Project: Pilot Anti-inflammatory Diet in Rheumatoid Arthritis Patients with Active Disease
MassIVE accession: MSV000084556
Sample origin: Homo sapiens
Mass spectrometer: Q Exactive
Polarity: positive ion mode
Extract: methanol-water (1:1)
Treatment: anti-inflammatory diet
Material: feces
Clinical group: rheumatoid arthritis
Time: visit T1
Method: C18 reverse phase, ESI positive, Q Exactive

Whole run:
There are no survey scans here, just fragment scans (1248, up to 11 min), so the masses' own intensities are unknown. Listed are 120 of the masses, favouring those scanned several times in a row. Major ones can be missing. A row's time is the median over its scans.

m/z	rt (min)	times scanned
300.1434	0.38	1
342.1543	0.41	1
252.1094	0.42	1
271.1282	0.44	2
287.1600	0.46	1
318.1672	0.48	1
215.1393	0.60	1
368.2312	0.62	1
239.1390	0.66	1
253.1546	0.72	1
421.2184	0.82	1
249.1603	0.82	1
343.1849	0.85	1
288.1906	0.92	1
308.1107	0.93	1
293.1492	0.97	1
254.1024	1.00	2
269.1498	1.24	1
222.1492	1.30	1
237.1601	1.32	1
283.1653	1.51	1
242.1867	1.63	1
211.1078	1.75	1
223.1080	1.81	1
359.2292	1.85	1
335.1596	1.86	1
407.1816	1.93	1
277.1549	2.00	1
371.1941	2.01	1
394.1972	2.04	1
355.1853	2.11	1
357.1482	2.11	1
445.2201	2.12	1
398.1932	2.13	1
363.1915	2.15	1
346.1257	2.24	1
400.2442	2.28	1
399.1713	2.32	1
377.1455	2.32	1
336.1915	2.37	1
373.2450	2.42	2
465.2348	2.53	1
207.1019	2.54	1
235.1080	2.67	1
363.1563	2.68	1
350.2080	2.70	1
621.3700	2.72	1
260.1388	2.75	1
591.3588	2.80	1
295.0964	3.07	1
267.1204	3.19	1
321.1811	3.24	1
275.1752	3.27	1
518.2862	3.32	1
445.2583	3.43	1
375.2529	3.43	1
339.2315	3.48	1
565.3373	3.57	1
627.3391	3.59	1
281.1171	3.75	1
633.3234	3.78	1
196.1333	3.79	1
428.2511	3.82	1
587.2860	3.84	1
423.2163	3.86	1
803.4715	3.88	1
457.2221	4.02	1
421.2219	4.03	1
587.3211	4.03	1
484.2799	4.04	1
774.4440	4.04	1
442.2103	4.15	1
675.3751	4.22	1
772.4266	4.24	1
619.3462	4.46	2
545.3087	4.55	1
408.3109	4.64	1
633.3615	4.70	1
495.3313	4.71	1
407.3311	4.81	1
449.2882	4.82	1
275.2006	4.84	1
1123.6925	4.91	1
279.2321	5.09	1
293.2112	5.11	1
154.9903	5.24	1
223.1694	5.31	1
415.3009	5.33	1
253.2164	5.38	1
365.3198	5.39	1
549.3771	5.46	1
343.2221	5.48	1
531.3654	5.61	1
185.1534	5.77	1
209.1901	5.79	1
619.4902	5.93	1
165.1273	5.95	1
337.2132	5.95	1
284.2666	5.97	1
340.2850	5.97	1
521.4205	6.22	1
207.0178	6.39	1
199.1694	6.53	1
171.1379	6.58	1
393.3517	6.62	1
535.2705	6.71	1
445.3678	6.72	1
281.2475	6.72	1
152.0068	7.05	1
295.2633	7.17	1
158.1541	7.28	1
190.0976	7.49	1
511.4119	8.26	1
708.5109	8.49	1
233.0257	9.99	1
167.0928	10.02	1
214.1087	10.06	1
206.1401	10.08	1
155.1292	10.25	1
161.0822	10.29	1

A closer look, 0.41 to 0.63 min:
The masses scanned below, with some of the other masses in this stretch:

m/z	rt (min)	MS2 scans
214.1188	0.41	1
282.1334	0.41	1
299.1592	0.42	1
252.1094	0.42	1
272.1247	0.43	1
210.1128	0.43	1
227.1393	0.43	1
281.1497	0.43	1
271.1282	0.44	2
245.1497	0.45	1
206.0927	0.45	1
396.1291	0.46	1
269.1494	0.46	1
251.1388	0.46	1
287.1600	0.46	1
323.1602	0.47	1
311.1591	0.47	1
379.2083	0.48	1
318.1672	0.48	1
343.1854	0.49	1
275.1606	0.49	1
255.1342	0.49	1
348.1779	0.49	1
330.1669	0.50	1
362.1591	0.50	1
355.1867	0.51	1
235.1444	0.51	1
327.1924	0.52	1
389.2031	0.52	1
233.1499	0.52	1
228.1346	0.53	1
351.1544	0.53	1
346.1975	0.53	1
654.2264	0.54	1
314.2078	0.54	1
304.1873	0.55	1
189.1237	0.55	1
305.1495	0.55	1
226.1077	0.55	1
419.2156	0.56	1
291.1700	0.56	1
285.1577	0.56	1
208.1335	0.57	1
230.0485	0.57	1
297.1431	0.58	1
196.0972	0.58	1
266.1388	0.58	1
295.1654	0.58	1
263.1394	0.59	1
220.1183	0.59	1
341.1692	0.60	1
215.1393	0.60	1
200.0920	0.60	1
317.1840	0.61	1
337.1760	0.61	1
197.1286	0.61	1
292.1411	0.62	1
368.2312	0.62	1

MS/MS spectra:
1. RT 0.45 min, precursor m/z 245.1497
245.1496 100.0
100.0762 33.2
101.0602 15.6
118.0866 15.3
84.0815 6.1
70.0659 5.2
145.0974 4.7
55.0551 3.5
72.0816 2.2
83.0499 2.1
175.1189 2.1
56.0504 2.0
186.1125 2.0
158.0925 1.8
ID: Composition C11H21N2O4+; not identified further. Confidence 1.00. Class: Carboxylic acids and derivatives.
Peak formulas, by exact mass:
- 245.1496: C11H21N2O4+ (precursor)
- 186.1125: C9H16NO3+ (loss of C2H5NO)
- 145.0974: C6H13N2O2+ (loss of C5H8O2)
- 118.0866: C5H12NO2+ (loss of C6H9NO2)
- 101.0602: C5H9O2+ (loss of C6H12N2O2)
- 100.0762: C5H10NO+ (loss of C6H11NO3)
- 84.0815: C5H10N+ (loss of C6H11NO4)
- 83.0499: C5H7O+ (loss of C6H14N2O3)
- 72.0816: C4H10N+ (loss of C7H11NO4)
- 70.0659: C4H8N+ (loss of C7H13NO4)
- 56.0504: C3H6N+ (loss of C8H15NO4)
- 55.0551: C4H7+ (loss of C7H14N2O4)

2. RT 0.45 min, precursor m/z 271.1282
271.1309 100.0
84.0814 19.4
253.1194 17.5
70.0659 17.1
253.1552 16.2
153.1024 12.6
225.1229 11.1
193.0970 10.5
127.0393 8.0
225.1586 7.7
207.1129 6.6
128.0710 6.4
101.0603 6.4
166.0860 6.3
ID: Composition C12H19N2O5+; not identified further. This ion alone may not settle the call. Confidence 0.91.
Peak formulas, by exact mass:
- 271.1309: C12H19N2O5+ (precursor)
- 253.1194: C12H17N2O4+ (loss of H2O)
- 207.1129: C11H15N2O2+ (loss of CH2O2 + H2O)
- 193.0970: C10H13N2O2+ (loss of C2H6O3)
- 166.0860: C9H12NO2+ (loss of C3H7NO3)
- 153.1024: C8H13N2O+ (loss of C4H6O4)
- 128.0710: C6H10NO2+ (loss of C6H9NO3)
- 127.0393: C6H7O3+ (loss of C6H12N2O2)
- 101.0603: C5H9O2+ (loss of C7H10N2O3)
- 84.0814: C5H10N+ (loss of C7H9NO5)
- 70.0659: C4H8N+

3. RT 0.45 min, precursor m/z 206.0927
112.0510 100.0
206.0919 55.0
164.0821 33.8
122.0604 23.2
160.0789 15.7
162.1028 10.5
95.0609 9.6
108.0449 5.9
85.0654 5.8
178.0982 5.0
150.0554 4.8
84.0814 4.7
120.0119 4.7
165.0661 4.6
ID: Best ion formula, uncertain: C10H12N3O2+. Confidence 0.81.
Peak formulas, by exact mass:
- 206.0919: C10H12N3O2+ (precursor)
- 178.0982: C9H12N3O+ (loss of CO)
- 165.0661: C8H9N2O2+ (loss of C2H3N)
- 164.0821: C8H10N3O+ (loss of C2H2O)
- 162.1028: C9H12N3+ (loss of CO2)
- 150.0554: C8H8NO2+ (loss of C2H4N2)
- 122.0604: C7H8NO+ (loss of C3H4N2O)
- 112.0510: C4H6N3O+ (loss of C6H6O)
- 108.0449: C6H6NO+ (loss of C4H6N2O)
- 95.0609: C5H7N2+ (loss of C5H5NO2)
- 85.0654: C5H9O+ (loss of C5H3N3O)

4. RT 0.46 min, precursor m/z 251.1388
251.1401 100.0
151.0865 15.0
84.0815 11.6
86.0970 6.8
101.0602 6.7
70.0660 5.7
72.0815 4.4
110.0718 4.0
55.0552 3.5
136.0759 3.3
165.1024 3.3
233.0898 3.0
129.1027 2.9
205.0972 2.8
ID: Composition C13H19N2O3+; not identified further. Confidence 0.92.
Peak formulas, by exact mass:
- 251.1401: C13H19N2O3+ (precursor)
- 205.0972: C11H13N2O2+ (loss of C2H6O)
- 165.1024: C9H13N2O+ (loss of C4H6O2)
- 151.0865: C8H11N2O+ (loss of C5H8O2)
- 136.0759: C8H10NO+ (loss of C5H9NO2)
- 129.1027: C6H13N2O+ (loss of C7H6O2)
- 101.0602: C5H9O2+ (loss of C8H10N2O)
- 86.0970: C5H12N+ (loss of C8H7NO3)
- 84.0815: C5H10N+ (loss of C8H9NO3)
- 72.0815: C4H10N+ (loss of C9H9NO3)
- 70.0660: C4H8N+ (loss of C9H11NO3)
- 55.0552: C4H7+ (loss of C9H12N2O3)

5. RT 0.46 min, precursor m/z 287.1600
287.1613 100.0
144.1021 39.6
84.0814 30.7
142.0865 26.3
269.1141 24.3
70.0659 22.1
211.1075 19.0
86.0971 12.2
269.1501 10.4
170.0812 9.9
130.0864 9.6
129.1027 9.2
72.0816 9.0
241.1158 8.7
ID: Ion C13H23N2O5+, likely [M+H]+ of C13H22N2O5; structure open. Confidence 0.77.
Peak formulas, by exact mass:
- 287.1613: C13H23N2O5+ (precursor)
- 269.1501: C13H21N2O4+ (loss of H2O)
- 170.0812: C8H12NO3+ (loss of C5H11NO2)
- 144.1021: C7H14NO2+ (loss of C6H9NO3)
- 142.0865: C7H12NO2+ (loss of C6H11NO3)
- 130.0864: C6H12NO2+ (loss of C7H11NO3)
- 129.1027: C6H13N2O+ (loss of C7H10O4)
- 86.0971: C5H12N+
- 84.0814: C5H10N+
- 72.0816: C4H10N+
- 70.0659: C4H8N+

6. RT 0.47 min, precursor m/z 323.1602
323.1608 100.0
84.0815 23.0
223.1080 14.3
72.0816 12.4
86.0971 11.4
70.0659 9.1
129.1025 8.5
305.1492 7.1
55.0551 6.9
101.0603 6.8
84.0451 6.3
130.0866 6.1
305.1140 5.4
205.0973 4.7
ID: Composition C16H23N2O5+; not identified further. This ion alone may not settle the call. Confidence 0.92.
Peak formulas, by exact mass:
- 323.1608: C16H23N2O5+ (precursor)
- 223.1080: C11H15N2O3+ (loss of C5H8O2)
- 205.0973: C11H13N2O2+ (loss of C5H10O3)
- 130.0866: C6H12NO2+ (loss of C10H11NO3)
- 129.1025: C6H13N2O+ (loss of C10H10O4)
- 101.0603: C5H9O2+
- 86.0971: C5H12N+
- 84.0815: C5H10N+
- 84.0451: C4H6NO+
- 72.0816: C4H10N+
- 70.0659: C4H8N+
- 55.0551: C4H7+

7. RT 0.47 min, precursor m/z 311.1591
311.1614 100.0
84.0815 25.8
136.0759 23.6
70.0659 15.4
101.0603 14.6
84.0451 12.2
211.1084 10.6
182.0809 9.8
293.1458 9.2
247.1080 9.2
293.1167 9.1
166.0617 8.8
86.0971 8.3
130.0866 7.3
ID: Ion C15H23N2O5+, likely [M+H]+ of C15H22N2O5; structure open. Confidence 0.71.
Peak formulas, by exact mass:
- 311.1614: C15H23N2O5+ (precursor)
- 247.1080: C13H15N2O3+
- 211.1084: C10H15N2O3+ (loss of C5H8O2)
- 182.0809: C9H12NO3+ (loss of C6H11NO2)
- 136.0759: C8H10NO+ (loss of C7H13NO4)
- 130.0866: C6H12NO2+ (loss of C9H11NO3)
- 101.0603: C5H9O2+
- 86.0971: C5H12N+
- 84.0815: C5H10N+
- 84.0451: C4H6NO+
- 70.0659: C4H8N+

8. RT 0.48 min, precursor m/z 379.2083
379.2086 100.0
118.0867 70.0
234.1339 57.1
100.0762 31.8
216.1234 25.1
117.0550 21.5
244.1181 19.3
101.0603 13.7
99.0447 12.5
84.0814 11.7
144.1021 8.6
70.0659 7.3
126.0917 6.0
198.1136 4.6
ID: Ion C16H31N2O8+, likely [M+H]+ of C16H30N2O8; structure open. Confidence 0.85.
Peak formulas, by exact mass:
- 379.2086: C16H31N2O8+ (precursor)
- 244.1181: C11H18NO5+ (loss of C5H13NO3)
- 234.1339: C10H20NO5+ (loss of C6H11NO3)
- 216.1234: C10H18NO4+ (loss of C6H13NO4)
- 198.1136: C10H16NO3+ (loss of C6H15NO5)
- 144.1021: C7H14NO2+
- 126.0917: C7H12NO+
- 118.0867: C5H12NO2+
- 117.0550: C5H9O3+
- 101.0603: C5H9O2+
- 100.0762: C5H10NO+
- 99.0447: C5H7O2+
- 84.0814: C5H10N+
- 70.0659: C4H8N+

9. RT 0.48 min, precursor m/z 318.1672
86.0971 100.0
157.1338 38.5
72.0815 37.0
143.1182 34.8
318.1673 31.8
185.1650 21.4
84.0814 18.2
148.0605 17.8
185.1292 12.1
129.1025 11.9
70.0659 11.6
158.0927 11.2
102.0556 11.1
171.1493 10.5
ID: Ion C13H24N3O6+, likely [M+H]+ of C13H23N3O6; structure open. Confidence 0.96.
Peak formulas, by exact mass:
- 318.1673: C13H24N3O6+ (precursor)
- 185.1650: C10H21N2O+ (loss of C3H3NO5)
- 185.1292: C9H17N2O2+ (loss of C4H7NO4)
- 171.1493: C9H19N2O+ (loss of C4H5NO5)
- 158.0927: C6H12N3O2+ (loss of C7H12O4)
- 157.1338: C8H17N2O+ (loss of C5H7NO5)
- 148.0605: C5H10NO4+ (loss of C8H14N2O2)
- 143.1182: C7H15N2O+ (loss of C6H9NO5)
- 129.1025: C6H13N2O+ (loss of C7H11NO5)
- 102.0556: C4H8NO2+
- 86.0971: C5H12N+
- 84.0814: C5H10N+
- 72.0815: C4H10N+
- 70.0659: C4H8N+

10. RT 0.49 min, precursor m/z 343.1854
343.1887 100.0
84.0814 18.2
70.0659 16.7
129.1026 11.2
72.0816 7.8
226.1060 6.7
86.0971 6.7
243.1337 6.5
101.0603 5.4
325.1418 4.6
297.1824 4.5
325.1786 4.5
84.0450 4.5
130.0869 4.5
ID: Best ion formula, uncertain: C16H27N2O6+. A better scan would help confirm this. Confidence 0.70.
Peak formulas, by exact mass:
- 343.1887: C16H27N2O6+ (precursor)
- 297.1824: C15H25N2O4+ (loss of CH2O2)
- 130.0869: C6H12NO2+
- 129.1026: C6H13N2O+
- 101.0603: C5H9O2+
- 86.0971: C5H12N+
- 84.0814: C5H10N+
- 84.0450: C4H6NO+
- 72.0816: C4H10N+
- 70.0659: C4H8N+

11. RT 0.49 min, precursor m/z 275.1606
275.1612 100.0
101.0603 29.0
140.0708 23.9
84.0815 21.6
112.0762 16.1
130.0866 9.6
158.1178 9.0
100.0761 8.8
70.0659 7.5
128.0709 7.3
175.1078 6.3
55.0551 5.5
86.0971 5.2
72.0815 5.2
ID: Ion C12H23N2O5+, likely [M+H]+ of C12H22N2O5; structure open. Confidence 0.85. Class: Carboxylic acids and derivatives.
Candidates for C12H22N2O5 [M+H]+, with the chance of each:
- 0.19 CC(C)C(NCC(=O)NC(C(=O)O)C(C)C)C(=O)O
- 0.81 none of these
Peak formulas, by exact mass:
- 275.1612: C12H23N2O5+ (precursor)
- 175.1078: C7H15N2O3+ (loss of C5H8O2)
- 158.1178: C8H16NO2+ (loss of C4H7NO3)
- 140.0708: C7H10NO2+ (loss of C5H13NO3)
- 130.0866: C6H12NO2+ (loss of C6H11NO3)
- 128.0709: C6H10NO2+ (loss of C6H13NO3)
- 112.0762: C6H10NO+ (loss of C6H13NO4)
- 101.0603: C5H9O2+ (loss of C7H14N2O3)
- 100.0761: C5H10NO+ (loss of C7H13NO4)
- 86.0971: C5H12N+ (loss of C7H11NO5)
- 84.0815: C5H10N+ (loss of C7H13NO5)
- 72.0815: C4H10N+
- 70.0659: C4H8N+
- 55.0551: C4H7+

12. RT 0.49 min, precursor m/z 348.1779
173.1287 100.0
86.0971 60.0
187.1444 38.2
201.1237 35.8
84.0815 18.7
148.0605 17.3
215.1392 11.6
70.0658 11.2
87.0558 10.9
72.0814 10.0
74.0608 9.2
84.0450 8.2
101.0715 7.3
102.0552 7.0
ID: Ion C14H26N3O7+, likely [M+H]+ of C14H25N3O7; structure open. Confidence 0.97. Class: Polypeptides.
Candidates for C14H25N3O7 [M+H]+, with the chance of each:
- 0.17 Leu-Ser-Glu, CC(C)CC(N)C(=O)NC(CO)C(=O)NC(CCC(=O)O)C(=O)O
- 0.83 none of these
Peak formulas, by exact mass:
- 215.1392: C10H19N2O3+ (loss of C4H7NO4)
- 201.1237: C9H17N2O3+ (loss of C5H9NO4)
- 187.1444: C9H19N2O2+ (loss of C5H7NO5)
- 173.1287: C8H17N2O2+ (loss of C6H9NO5)
- 148.0605: C5H10NO4+
- 102.0552: C4H8NO2+
- 101.0715: C4H9N2O+
- 87.0558: C3H7N2O+
- 86.0971: C5H12N+
- 84.0815: C5H10N+
- 84.0450: C4H6NO+
- 74.0608: C3H8NO+
- 72.0814: C4H10N+
- 70.0658: C4H8N+

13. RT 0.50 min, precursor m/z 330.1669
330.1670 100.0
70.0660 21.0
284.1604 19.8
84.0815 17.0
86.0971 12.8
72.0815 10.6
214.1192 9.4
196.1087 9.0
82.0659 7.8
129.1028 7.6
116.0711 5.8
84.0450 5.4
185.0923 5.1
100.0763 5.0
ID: Best ion formula, uncertain: C14H24N3O6+. This ion alone may not settle the call. Confidence 0.83.
Peak formulas, by exact mass:
- 330.1670: C14H24N3O6+ (precursor)
- 284.1604: C13H22N3O4+ (loss of CH2O2)
- 214.1192: C9H16N3O3+ (loss of C5H8O3)
- 196.1087: C9H14N3O2+ (loss of C5H10O4)
- 185.0923: C8H13N2O3+ (loss of C6H11NO3)
- 129.1028: C6H13N2O+
- 116.0711: C5H10NO2+
- 100.0763: C5H10NO+
- 86.0971: C5H12N+
- 84.0815: C5H10N+
- 84.0450: C4H6NO+
- 82.0659: C5H8N+
- 72.0815: C4H10N+
- 70.0660: C4H8N+

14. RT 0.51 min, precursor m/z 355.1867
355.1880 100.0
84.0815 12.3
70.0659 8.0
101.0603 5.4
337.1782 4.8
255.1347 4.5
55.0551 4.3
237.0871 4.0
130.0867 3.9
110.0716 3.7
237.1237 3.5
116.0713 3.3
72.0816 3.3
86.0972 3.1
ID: C17H27N2O6+ fits the precursor's mass; [M+H]+ of C17H26N2O6. Structure not assigned.
Peak formulas, by exact mass:
- 355.1880: C17H27N2O6+ (precursor)
- 337.1782: C17H25N2O5+ (loss of H2O)
- 255.1347: C12H19N2O4+ (loss of C5H8O2)
- 237.1237: C12H17N2O3+ (loss of C5H10O3)
- 237.0871: C11H13N2O4+ (loss of C6H14O2)
- 130.0867: C6H12NO2+
- 116.0713: C5H10NO2+
- 101.0603: C5H9O2+
- 86.0972: C5H12N+
- 84.0815: C5H10N+
- 72.0816: C4H10N+
- 70.0659: C4H8N+
- 55.0551: C4H7+

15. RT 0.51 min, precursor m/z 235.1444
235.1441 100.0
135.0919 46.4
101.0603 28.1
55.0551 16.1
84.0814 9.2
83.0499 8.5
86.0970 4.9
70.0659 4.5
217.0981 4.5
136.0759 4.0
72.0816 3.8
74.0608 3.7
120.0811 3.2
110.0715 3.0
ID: Composition C13H19N2O2+; not identified further. Confidence 0.94.
Peak formulas, by exact mass:
- 235.1441: C13H19N2O2+ (precursor)
- 136.0759: C8H10NO+ (loss of C5H9NO)
- 135.0919: C8H11N2+ (loss of C5H8O2)
- 120.0811: C8H10N+ (loss of C5H9NO2)
- 101.0603: C5H9O2+ (loss of C8H10N2)
- 86.0970: C5H12N+ (loss of C8H7NO2)
- 84.0814: C5H10N+ (loss of C8H9NO2)
- 83.0499: C5H7O+ (loss of C8H12N2O)
- 74.0608: C3H8NO+ (loss of C10H11NO)
- 72.0816: C4H10N+ (loss of C9H9NO2)
- 70.0659: C4H8N+ (loss of C9H11NO2)
- 55.0551: C4H7+ (loss of C9H12N2O2)

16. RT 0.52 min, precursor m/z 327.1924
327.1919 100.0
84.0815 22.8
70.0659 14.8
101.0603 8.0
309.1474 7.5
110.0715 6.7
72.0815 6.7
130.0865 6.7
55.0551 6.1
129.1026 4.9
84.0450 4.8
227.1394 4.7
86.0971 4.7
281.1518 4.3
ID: Mass differences fit C2H6O to 281.1518. Low-mass fragments fit 130.0865 C6H12NO2+, 129.1026 C6H13N2O+, 110.0715 C5H8N3+, 101.0603 C5H9O2+, 86.0971 C5H12N+, 84.0815 C5H10N+, 84.0450 C4H6NO+, 72.0815 C4H10N+, 70.0659 C4H8N+. Possible markers: 110.0715 (histidine immonium), 86.0971 (leucine or isoleucine immonium), 84.0815 (lysine or pipecolate immonium). Ranked ion formulas (unconfirmed): C16H27N2O5+, score 0.13. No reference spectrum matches.

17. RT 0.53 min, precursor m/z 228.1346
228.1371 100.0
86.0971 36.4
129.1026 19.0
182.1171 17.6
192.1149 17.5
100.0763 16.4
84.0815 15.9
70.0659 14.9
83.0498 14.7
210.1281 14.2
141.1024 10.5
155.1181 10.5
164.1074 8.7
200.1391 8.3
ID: Mass differences fit 2 H2O to 192.1149. Low-mass fragments fit 164.1074 C10H14NO+, 155.1181 C8H15N2O+, 141.1024 C7H13N2O+, 129.1026 C6H13N2O+, 100.0763 C5H10NO+, 86.0971 C5H12N+, 84.0815 C5H10N+, 83.0498 C5H7O+, 70.0659 C4H8N+. Possible markers: 86.0971 (leucine or isoleucine immonium), 84.0815 (lysine or pipecolate immonium), 70.0659 (proline immonium). No confident formula. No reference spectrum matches.

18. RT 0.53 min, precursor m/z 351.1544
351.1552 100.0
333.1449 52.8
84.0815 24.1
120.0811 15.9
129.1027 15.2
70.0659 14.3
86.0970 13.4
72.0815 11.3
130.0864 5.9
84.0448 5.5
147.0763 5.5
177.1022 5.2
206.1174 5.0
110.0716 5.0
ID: Best ion formula, uncertain: C15H24N2NaO6+. This ion alone may not settle the call. Confidence 0.70.
Peak formulas, by exact mass:
- 351.1552: C15H24N2NaO6+ (precursor)
- 206.1174: C12H16NO2+ (loss of C3H8NNaO4)
- 177.1022: C10H13N2O+ (loss of C5H11NaO5)
- 147.0763: C5H11N2O3+
- 130.0864: C6H12NO2+
- 129.1027: C6H13N2O+
- 120.0811: C8H10N+
- 86.0970: C5H12N+
- 84.0815: C5H10N+
- 84.0448: C4H6NO+
- 72.0815: C4H10N+
- 70.0659: C4H8N+

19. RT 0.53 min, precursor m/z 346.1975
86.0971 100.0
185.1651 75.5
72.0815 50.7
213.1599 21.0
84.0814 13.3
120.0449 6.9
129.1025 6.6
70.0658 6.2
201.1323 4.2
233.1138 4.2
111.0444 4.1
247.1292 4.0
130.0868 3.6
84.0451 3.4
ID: Ion C15H28N3O6+, likely [M+H]+ of C15H27N3O6; structure open. Confidence 0.96. Class: Polypeptides.
Candidates for C15H27N3O6 [M+H]+, with the chance of each:
- 0.11 Val-Leu-Asp, CC(C)CC(NC(=O)C(N)C(C)C)C(=O)NC(CC(=O)O)C(=O)O
- 0.05 Val-Ile-Asp, CCC(C)C(NC(=O)C(N)C(C)C)C(=O)NC(CC(=O)O)C(=O)O
- 0.03 Leu-Val-Asp, CC(C)CC(N)C(=O)NC(C(=O)NC(CC(=O)O)C(=O)O)C(C)C
- 0.81 none of these
Peak formulas, by exact mass:
- 247.1292: C10H19N2O5+ (loss of C5H9NO)
- 233.1138: C9H17N2O5+ (loss of C6H11NO)
- 213.1599: C11H21N2O2+ (loss of C4H7NO4)
- 185.1651: C10H21N2O+ (loss of C5H7NO5)
- 129.1025: C6H13N2O+
- 120.0449: C7H6NO+
- 111.0444: C6H7O2+
- 86.0971: C5H12N+
- 84.0814: C5H10N+
- 72.0815: C4H10N+
- 70.0658: C4H8N+

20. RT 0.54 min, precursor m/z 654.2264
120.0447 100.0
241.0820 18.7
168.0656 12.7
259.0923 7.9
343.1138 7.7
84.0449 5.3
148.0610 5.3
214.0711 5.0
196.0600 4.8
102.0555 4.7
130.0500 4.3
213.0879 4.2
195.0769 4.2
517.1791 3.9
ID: Ion C27H36N5O14+, likely [M+H]+ of C27H35N5O14; structure open. Confidence 0.95. Class: Carboxylic acids and derivatives.
Candidates for C27H35N5O14 [M+H]+, with the chance of each:
- 0.22 Nc1ccc(C(=O)NC(CCC(=O)NC(CCC(=O)NC(CCC(=O)NC(CCC(=O)O)C(=O)O)C(=O)O)C(=O)O)C(=O)O)cc1 (in silico)
- 0.78 none of these
Peak formulas, by exact mass:
- 241.0820: C10H13N2O5+
- 214.0711: C9H12NO5+
- 213.0879: C9H13N2O4+
- 195.0769: C9H11N2O3+
- 168.0656: C8H10NO3+
- 148.0610: C5H10NO4+
- 130.0500: C5H8NO3+
- 120.0447: C7H6NO+
- 102.0555: C4H8NO2+
- 84.0449: C4H6NO+

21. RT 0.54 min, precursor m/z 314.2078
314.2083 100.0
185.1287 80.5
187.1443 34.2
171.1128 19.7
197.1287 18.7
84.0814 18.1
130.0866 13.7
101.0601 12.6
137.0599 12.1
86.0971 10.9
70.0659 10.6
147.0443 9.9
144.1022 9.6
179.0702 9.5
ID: Best ion formula, uncertain: C15H28N3O4+. This ion alone may not settle the call. Confidence 0.76.
Peak formulas, by exact mass:
- 314.2083: C15H28N3O4+ (precursor)
- 197.1287: C10H17N2O2+ (loss of C5H11NO2)
- 187.1443: C9H19N2O2+ (loss of C6H9NO2)
- 185.1287: C9H17N2O2+ (loss of C6H11NO2)
- 171.1128: C8H15N2O2+ (loss of C7H13NO2)
- 147.0443: C9H7O2+
- 144.1022: C7H14NO2+ (loss of C8H14N2O2)
- 137.0599: C8H9O2+ (loss of C7H19N3O2)
- 130.0866: C6H12NO2+ (loss of C9H16N2O2)
- 101.0601: C5H9O2+
- 86.0971: C5H12N+
- 84.0814: C5H10N+
- 70.0659: C4H8N+

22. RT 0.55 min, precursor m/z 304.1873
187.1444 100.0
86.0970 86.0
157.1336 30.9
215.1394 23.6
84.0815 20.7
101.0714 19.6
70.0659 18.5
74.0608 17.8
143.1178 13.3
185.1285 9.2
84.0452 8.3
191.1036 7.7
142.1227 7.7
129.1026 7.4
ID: Elutes with scan 5, and the two masses fit one molecule, C13H22N2O5, as [M+H]+ there and [M+NH4]+ here. The ion is then C13H26N3O5+.
Candidates for C13H25N3O5 [M+H]+, with the chance of each:
- 0.24 Ile-Ala-Thr, CCC(C)C(N)C(=O)NC(C)C(=O)NC(C(=O)O)C(C)O
- 0.06 Leu-Ala-Thr, CC(C)CC(N)C(=O)NC(C)C(=O)NC(C(=O)O)C(C)O
- 0.70 none of these
Peak formulas, by exact mass:
- 215.1394: C10H19N2O3+ (loss of C3H7NO2)
- 191.1036: C7H15N2O4+ (loss of C6H11NO)
- 187.1444: C9H19N2O2+ (loss of C4H7NO3)
- 185.1285: C9H17N2O2+ (loss of C4H9NO3)
- 157.1336: C8H17N2O+ (loss of C5H9NO4)
- 143.1178: C7H15N2O+ (loss of C6H11NO4)
- 142.1227: C8H16NO+ (loss of C5H10N2O4)
- 129.1026: C6H13N2O+ (loss of C7H13NO4)
- 101.0714: C4H9N2O+
- 86.0970: C5H12N+
- 84.0815: C5H10N+
- 84.0452: C4H6NO+
- 74.0608: C3H8NO+
- 70.0659: C4H8N+

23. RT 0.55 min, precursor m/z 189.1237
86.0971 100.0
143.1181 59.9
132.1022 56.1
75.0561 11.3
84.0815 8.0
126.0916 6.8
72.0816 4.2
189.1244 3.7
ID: Ion C8H17N2O3+, likely [M+H]+ of C8H16N2O3; structure open. Confidence 0.97. Class: Carboxylic acids and derivatives.
Candidates for C8H16N2O3 [M+H]+, with the chance of each:
- 0.15 Gly-Ile, CCC(C)C(NC(=O)CN)C(=O)O
- 0.12 Gly-Leu, CC(C)CC(NC(=O)CN)C(=O)O
- 0.73 none of these
Peak formulas, by exact mass:
- 189.1244: C8H17N2O3+ (precursor)
- 143.1181: C7H15N2O+ (loss of CH2O2)
- 132.1022: C6H14NO2+ (loss of C2H3NO)
- 126.0916: C7H12NO+ (loss of CH5NO2)
- 86.0971: C5H12N+ (loss of C3H5NO3)
- 84.0815: C5H10N+ (loss of C3H7NO3)
- 75.0561: C2H7N2O+ (loss of C6H10O2)
- 72.0816: C4H10N+ (loss of C4H7NO3)

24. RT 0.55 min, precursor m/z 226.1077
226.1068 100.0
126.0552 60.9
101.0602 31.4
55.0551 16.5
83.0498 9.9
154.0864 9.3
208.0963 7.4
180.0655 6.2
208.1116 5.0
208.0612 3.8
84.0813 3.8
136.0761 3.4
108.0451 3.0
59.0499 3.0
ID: Ion C11H16NO4+, likely [M+H]+ of C11H15NO4; structure open. Confidence 0.91.
Candidates for C11H15NO4 [M+H]+, with the chance of each:
- 0.04 5-(3-hydroxy-2-methyl-4-oxo-1-pyridinyl)pentanoic acid, Cc1c(O)c(=O)ccn1CCCCC(=O)O
- 0.04 Cc1cc(O)cc(=O)n1CCCCC(=O)O (in silico)
- 0.03 4-(3,4-dimethyl-2,5-dioxopyrrol-1-yl)pentanoic acid, CC1=C(C)C(=O)N(C(C)CCC(=O)O)C1=O
- 0.89 none of these
Peak formulas, by exact mass:
- 226.1068: C11H16NO4+ (precursor)
- 180.0655: C9H10NO3+ (loss of C2H6O)
- 154.0864: C8H12NO2+ (loss of C3H4O2)
- 136.0761: C8H10NO+ (loss of C3H6O3)
- 126.0552: C6H8NO2+ (loss of C5H8O2)
- 108.0451: C6H6NO+ (loss of C5H10O3)
- 101.0602: C5H9O2+ (loss of C6H7NO2)
- 84.0813: C5H10N+ (loss of C6H6O4)
- 83.0498: C5H7O+ (loss of C6H9NO3)
- 59.0499: C3H7O+ (loss of C8H9NO3)
- 55.0551: C4H7+ (loss of C7H9NO4)

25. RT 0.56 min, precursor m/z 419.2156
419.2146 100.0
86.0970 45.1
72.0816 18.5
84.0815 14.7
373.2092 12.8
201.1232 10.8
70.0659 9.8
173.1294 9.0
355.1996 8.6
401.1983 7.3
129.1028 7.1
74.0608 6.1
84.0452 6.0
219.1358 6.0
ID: Ion C17H31N4O8+, likely [M+H]+ of C17H30N4O8; structure open. Confidence 0.92.
Peak formulas, by exact mass:
- 419.2146: C17H31N4O8+ (precursor)
- 373.2092: C16H29N4O6+ (loss of CH2O2)
- 355.1996: C16H27N4O5+ (loss of CH2O2 + H2O)
- 201.1232: C9H17N2O3+
- 173.1294: C8H17N2O2+
- 129.1028: C6H13N2O+
- 86.0970: C5H12N+
- 84.0815: C5H10N+
- 84.0452: C4H6NO+
- 74.0608: C3H8NO+
- 72.0816: C4H10N+
- 70.0659: C4H8N+

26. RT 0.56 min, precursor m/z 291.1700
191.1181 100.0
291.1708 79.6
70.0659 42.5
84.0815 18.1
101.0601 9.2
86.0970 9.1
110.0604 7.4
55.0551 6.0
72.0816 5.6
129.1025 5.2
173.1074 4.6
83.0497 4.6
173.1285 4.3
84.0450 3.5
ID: Best ion formula, uncertain: C16H23N2O3+. Confidence 0.65.
Peak formulas, by exact mass:
- 291.1708: C16H23N2O3+ (precursor)
- 191.1181: C11H15N2O+ (loss of C5H8O2)
- 173.1285: C8H17N2O2+ (loss of C8H6O)
- 173.1074: C11H13N2+ (loss of C5H10O3)
- 129.1025: C6H13N2O+ (loss of C10H10O2)
- 110.0604: C6H8NO+ (loss of C10H15NO2)
- 101.0601: C5H9O2+ (loss of C11H14N2O)
- 86.0970: C5H12N+
- 84.0815: C5H10N+
- 83.0497: C5H7O+
- 72.0816: C4H10N+
- 70.0659: C4H8N+
- 55.0551: C4H7+

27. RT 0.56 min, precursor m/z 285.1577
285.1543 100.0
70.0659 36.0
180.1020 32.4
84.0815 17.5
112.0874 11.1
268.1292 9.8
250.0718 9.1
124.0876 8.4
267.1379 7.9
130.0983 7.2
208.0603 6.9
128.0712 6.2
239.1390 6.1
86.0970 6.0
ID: Low-mass fragments fit 130.0983 C5H12N3O+, 128.0712 C6H10NO2+, 124.0876 C6H10N3+, 112.0874 C5H10N3+, 86.0970 C5H12N+, 84.0815 C5H10N+, 70.0659 C4H8N+. Possible markers: 86.0970 (leucine or isoleucine immonium), 84.0815 (lysine or pipecolate immonium), 70.0659 (proline immonium). No confident formula. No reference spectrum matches.

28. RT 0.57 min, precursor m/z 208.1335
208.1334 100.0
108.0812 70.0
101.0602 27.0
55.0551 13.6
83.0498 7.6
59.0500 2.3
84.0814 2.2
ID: Composition C12H18NO2+; not identified further. Confidence 1.00.
Peak formulas, by exact mass:
- 208.1334: C12H18NO2+ (precursor)
- 108.0812: C7H10N+ (loss of C5H8O2)
- 101.0602: C5H9O2+ (loss of C7H9N)
- 83.0498: C5H7O+ (loss of C7H11NO)
- 55.0551: C4H7+ (loss of C8H11NO2)

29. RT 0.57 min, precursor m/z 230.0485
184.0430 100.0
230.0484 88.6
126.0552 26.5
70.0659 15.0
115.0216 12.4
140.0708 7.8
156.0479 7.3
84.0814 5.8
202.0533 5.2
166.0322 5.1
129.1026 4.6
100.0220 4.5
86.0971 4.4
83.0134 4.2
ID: Ion C9H12NO4S+, likely [M+H]+ of C9H11NO4S; structure open. Confidence 0.78. Class: Carboxylic acids and derivatives.
Candidates for C9H11NO4S [M+H]+, with the chance of each:
- 0.07 CC1=C(C)C(=O)N(C(CS)C(=O)O)C1=O (in silico)
- 0.05 CC1=C(O)C(=O)C2(C)SCC(C(=O)O)N12
- 0.88 none of these
Peak formulas, by exact mass:
- 230.0484: C9H12NO4S+ (precursor)
- 202.0533: C8H12NO3S+ (loss of CO)
- 184.0430: C8H10NO2S+ (loss of CH2O2)
- 166.0322: C8H8NOS+ (loss of CH2O2 + H2O)
- 156.0479: C7H10NOS+ (loss of C2H2O3)
- 140.0708: C7H10NO2+ (loss of C2H2O2S)
- 126.0552: C6H8NO2+ (loss of C3H4O2S)
- 115.0216: C5H7OS+ (loss of C4H5NO3)
- 100.0220: C4H6NS+ (loss of C5H6O4)
- 84.0814: C5H10N+ (loss of C4H2O4S)
- 83.0134: C4H3O2+ (loss of C5H9NO2S)
- 70.0659: C4H8N+ (loss of C5H4O4S)

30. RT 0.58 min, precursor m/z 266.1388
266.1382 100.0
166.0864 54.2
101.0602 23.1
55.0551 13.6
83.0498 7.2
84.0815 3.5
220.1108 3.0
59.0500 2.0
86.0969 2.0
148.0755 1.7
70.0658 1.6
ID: Composition C14H20NO4+; not identified further. Confidence 0.99.
Peak formulas, by exact mass:
- 266.1382: C14H20NO4+ (precursor)
- 166.0864: C9H12NO2+ (loss of C5H8O2)
- 101.0602: C5H9O2+ (loss of C9H11NO2)
- 84.0815: C5H10N+ (loss of C9H10O4)
- 83.0498: C5H7O+ (loss of C9H13NO3)
- 55.0551: C4H7+

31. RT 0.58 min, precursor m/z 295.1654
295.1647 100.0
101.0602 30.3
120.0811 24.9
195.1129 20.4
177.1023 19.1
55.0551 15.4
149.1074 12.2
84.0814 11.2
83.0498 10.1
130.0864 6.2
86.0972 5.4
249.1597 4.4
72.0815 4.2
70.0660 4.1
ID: Best ion formula, uncertain: C15H23N2O4+. Confidence 0.78.
Peak formulas, by exact mass:
- 295.1647: C15H23N2O4+ (precursor)
- 249.1597: C14H21N2O2+ (loss of CH2O2)
- 195.1129: C10H15N2O2+ (loss of C5H8O2)
- 177.1023: C10H13N2O+ (loss of C5H10O3)
- 149.1074: C9H13N2+ (loss of C6H10O4)
- 130.0864: C6H12NO2+ (loss of C9H11NO2)
- 120.0811: C8H10N+ (loss of C7H13NO4)
- 101.0602: C5H9O2+ (loss of C10H14N2O2)
- 86.0972: C5H12N+
- 84.0814: C5H10N+
- 83.0498: C5H7O+
- 72.0815: C4H10N+
- 70.0660: C4H8N+
- 55.0551: C4H7+

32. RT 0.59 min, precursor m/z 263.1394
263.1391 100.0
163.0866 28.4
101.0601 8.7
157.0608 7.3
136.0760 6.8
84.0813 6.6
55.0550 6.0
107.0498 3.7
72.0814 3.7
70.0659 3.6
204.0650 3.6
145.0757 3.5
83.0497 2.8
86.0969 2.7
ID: Composition C14H19N2O3+; not identified further. A better scan would help confirm this. Confidence 0.93.
Peak formulas, by exact mass:
- 263.1391: C14H19N2O3+ (precursor)
- 163.0866: C9H11N2O+ (loss of C5H8O2)
- 157.0608: C6H9N2O3+ (loss of C8H10)
- 145.0757: C9H9N2+ (loss of C5H10O3)
- 136.0760: C8H10NO+ (loss of C6H9NO2)
- 107.0498: C7H7O+ (loss of C7H12N2O2)
- 101.0601: C5H9O2+ (loss of C9H10N2O)
- 86.0969: C5H12N+ (loss of C9H7NO3)
- 84.0813: C5H10N+ (loss of C9H9NO3)
- 83.0497: C5H7O+ (loss of C9H12N2O2)
- 72.0814: C4H10N+ (loss of C10H9NO3)
- 70.0659: C4H8N+ (loss of C10H11NO3)
- 55.0550: C4H7+

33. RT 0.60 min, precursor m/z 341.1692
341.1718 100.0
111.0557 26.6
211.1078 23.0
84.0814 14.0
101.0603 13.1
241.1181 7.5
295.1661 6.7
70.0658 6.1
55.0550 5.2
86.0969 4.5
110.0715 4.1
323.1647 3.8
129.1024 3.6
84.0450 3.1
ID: Low-mass fragments fit 129.1024 C6H13N2O+, 111.0557 C5H7N2O+, 110.0715 C5H8N3+, 101.0603 C5H9O2+, 86.0969 C5H12N+, 84.0814 C5H10N+, 84.0450 C4H6NO+, 70.0658 C4H8N+. Possible markers: 110.0715 (histidine immonium), 86.0969 (leucine or isoleucine immonium), 84.0814 (lysine or pipecolate immonium). No confident formula. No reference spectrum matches.

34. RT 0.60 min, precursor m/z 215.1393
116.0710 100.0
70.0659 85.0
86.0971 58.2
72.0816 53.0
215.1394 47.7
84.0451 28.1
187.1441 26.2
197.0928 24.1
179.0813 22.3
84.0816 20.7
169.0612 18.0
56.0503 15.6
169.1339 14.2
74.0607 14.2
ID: Composition C10H19N2O3+; not identified further. Confidence 1.00. Class: Carboxylic acids and derivatives. Possibly formed in the source.
Peak formulas, by exact mass:
- 215.1394: C10H19N2O3+ (precursor)
- 187.1441: C9H19N2O2+ (loss of CO)
- 169.1339: C9H17N2O+ (loss of CH2O2)
- 116.0710: C5H10NO2+ (loss of C5H9NO)
- 86.0971: C5H12N+ (loss of C5H7NO3)
- 84.0816: C5H10N+ (loss of C5H9NO3)
- 84.0451: C4H6NO+ (loss of C6H13NO2)
- 74.0607: C3H8NO+ (loss of C7H11NO2)
- 72.0816: C4H10N+ (loss of C6H9NO3)
- 70.0659: C4H8N+ (loss of C6H11NO3)
- 56.0503: C3H6N+ (loss of C7H13NO3)

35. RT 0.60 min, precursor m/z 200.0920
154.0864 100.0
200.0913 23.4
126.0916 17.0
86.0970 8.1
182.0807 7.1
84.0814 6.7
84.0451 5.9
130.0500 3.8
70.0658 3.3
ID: Composition C9H14NO4+; not identified further. Confidence 1.00. Class: Carboxylic acids and derivatives.
Peak formulas, by exact mass:
- 200.0913: C9H14NO4+ (precursor)
- 154.0864: C8H12NO2+ (loss of CH2O2)
- 126.0916: C7H12NO+ (loss of C2H2O3)
- 86.0970: C5H12N+ (loss of C4H2O4)
- 84.0814: C5H10N+ (loss of C4H4O4)
- 84.0451: C4H6NO+ (loss of C5H8O3)

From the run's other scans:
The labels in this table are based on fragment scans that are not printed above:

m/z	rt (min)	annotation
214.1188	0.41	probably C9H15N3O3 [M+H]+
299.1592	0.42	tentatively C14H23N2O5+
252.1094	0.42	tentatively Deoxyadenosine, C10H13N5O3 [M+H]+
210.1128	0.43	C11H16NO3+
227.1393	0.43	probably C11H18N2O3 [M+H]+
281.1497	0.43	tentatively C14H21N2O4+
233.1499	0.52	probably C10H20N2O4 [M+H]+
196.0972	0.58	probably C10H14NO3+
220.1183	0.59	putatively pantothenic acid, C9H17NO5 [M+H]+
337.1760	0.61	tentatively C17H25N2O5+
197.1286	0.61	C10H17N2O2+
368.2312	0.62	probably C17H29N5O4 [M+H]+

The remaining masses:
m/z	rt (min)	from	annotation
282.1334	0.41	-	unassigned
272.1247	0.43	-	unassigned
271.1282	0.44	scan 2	probably C12H19N2O5+
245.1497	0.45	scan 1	C11H21N2O4+
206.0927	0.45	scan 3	tentatively C10H12N3O2+
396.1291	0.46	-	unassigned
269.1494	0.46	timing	probably [M+H-H2O]+ of the molecule that gives 287.1600 (C13H22N2O5)
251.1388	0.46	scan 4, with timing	probably [M+H-2H2O]+ of the molecule that gives 287.1600 (C13H22N2O5)
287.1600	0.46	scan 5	probably C13H22N2O5 [M+H]+
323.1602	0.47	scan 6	probably C16H23N2O5+
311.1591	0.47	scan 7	probably C15H22N2O5 [M+H]+
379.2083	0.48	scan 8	probably C16H30N2O8 [M+H]+
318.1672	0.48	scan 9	probably C13H23N3O6 [M+H]+
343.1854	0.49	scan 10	tentatively C16H27N2O6+
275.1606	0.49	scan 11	probably C12H22N2O5 [M+H]+
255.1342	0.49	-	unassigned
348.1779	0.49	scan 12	probably C14H25N3O7 [M+H]+
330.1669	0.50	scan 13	tentatively C14H24N3O6+
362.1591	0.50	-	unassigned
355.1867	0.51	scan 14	probably C17H26N2O6 [M+H]+
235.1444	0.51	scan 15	C13H19N2O2+
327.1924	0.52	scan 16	unassigned
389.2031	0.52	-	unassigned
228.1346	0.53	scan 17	unassigned
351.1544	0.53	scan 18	tentatively C15H24N2NaO6+
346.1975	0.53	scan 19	probably C15H27N3O6 [M+H]+
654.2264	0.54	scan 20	probably C27H35N5O14 [M+H]+
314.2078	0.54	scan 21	tentatively C15H28N3O4+
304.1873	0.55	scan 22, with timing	probably [M+NH4]+ of the molecule that gives 287.1600 (C13H22N2O5)
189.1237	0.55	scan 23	probably C8H16N2O3 [M+H]+
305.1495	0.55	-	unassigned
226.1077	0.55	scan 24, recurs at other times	probably C11H15NO4 [M+H]+ (perhaps background, or a peak's tail)
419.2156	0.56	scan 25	probably C17H30N4O8 [M+H]+
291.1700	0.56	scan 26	tentatively C16H23N2O3+
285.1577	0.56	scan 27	unassigned
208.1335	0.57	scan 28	C12H18NO2+
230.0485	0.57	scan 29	probably C9H11NO4S [M+H]+
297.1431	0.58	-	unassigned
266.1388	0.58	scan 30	C14H20NO4+
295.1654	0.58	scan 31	tentatively C15H23N2O4+
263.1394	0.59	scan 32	probably C14H19N2O3+
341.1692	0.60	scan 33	unassigned
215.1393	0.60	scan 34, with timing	probably [M+H-H2O]+ of the molecule that gives 233.1499 (C10H20N2O4)
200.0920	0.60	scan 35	C9H14NO4+
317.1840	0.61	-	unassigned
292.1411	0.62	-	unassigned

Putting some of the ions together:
- At 0.46 min, 4 masses probably come from one molecule, C13H22N2O5: 287.1600 [M+H]+, 304.1873 [M+NH4]+, 269.1494 [M+H-H2O]+ and 251.1388 [M+H-2H2O]+.
- At 0.52 min, 2 masses probably come from one molecule, C10H20N2O4: 233.1499 [M+H]+ and 215.1393 [M+H-H2O]+.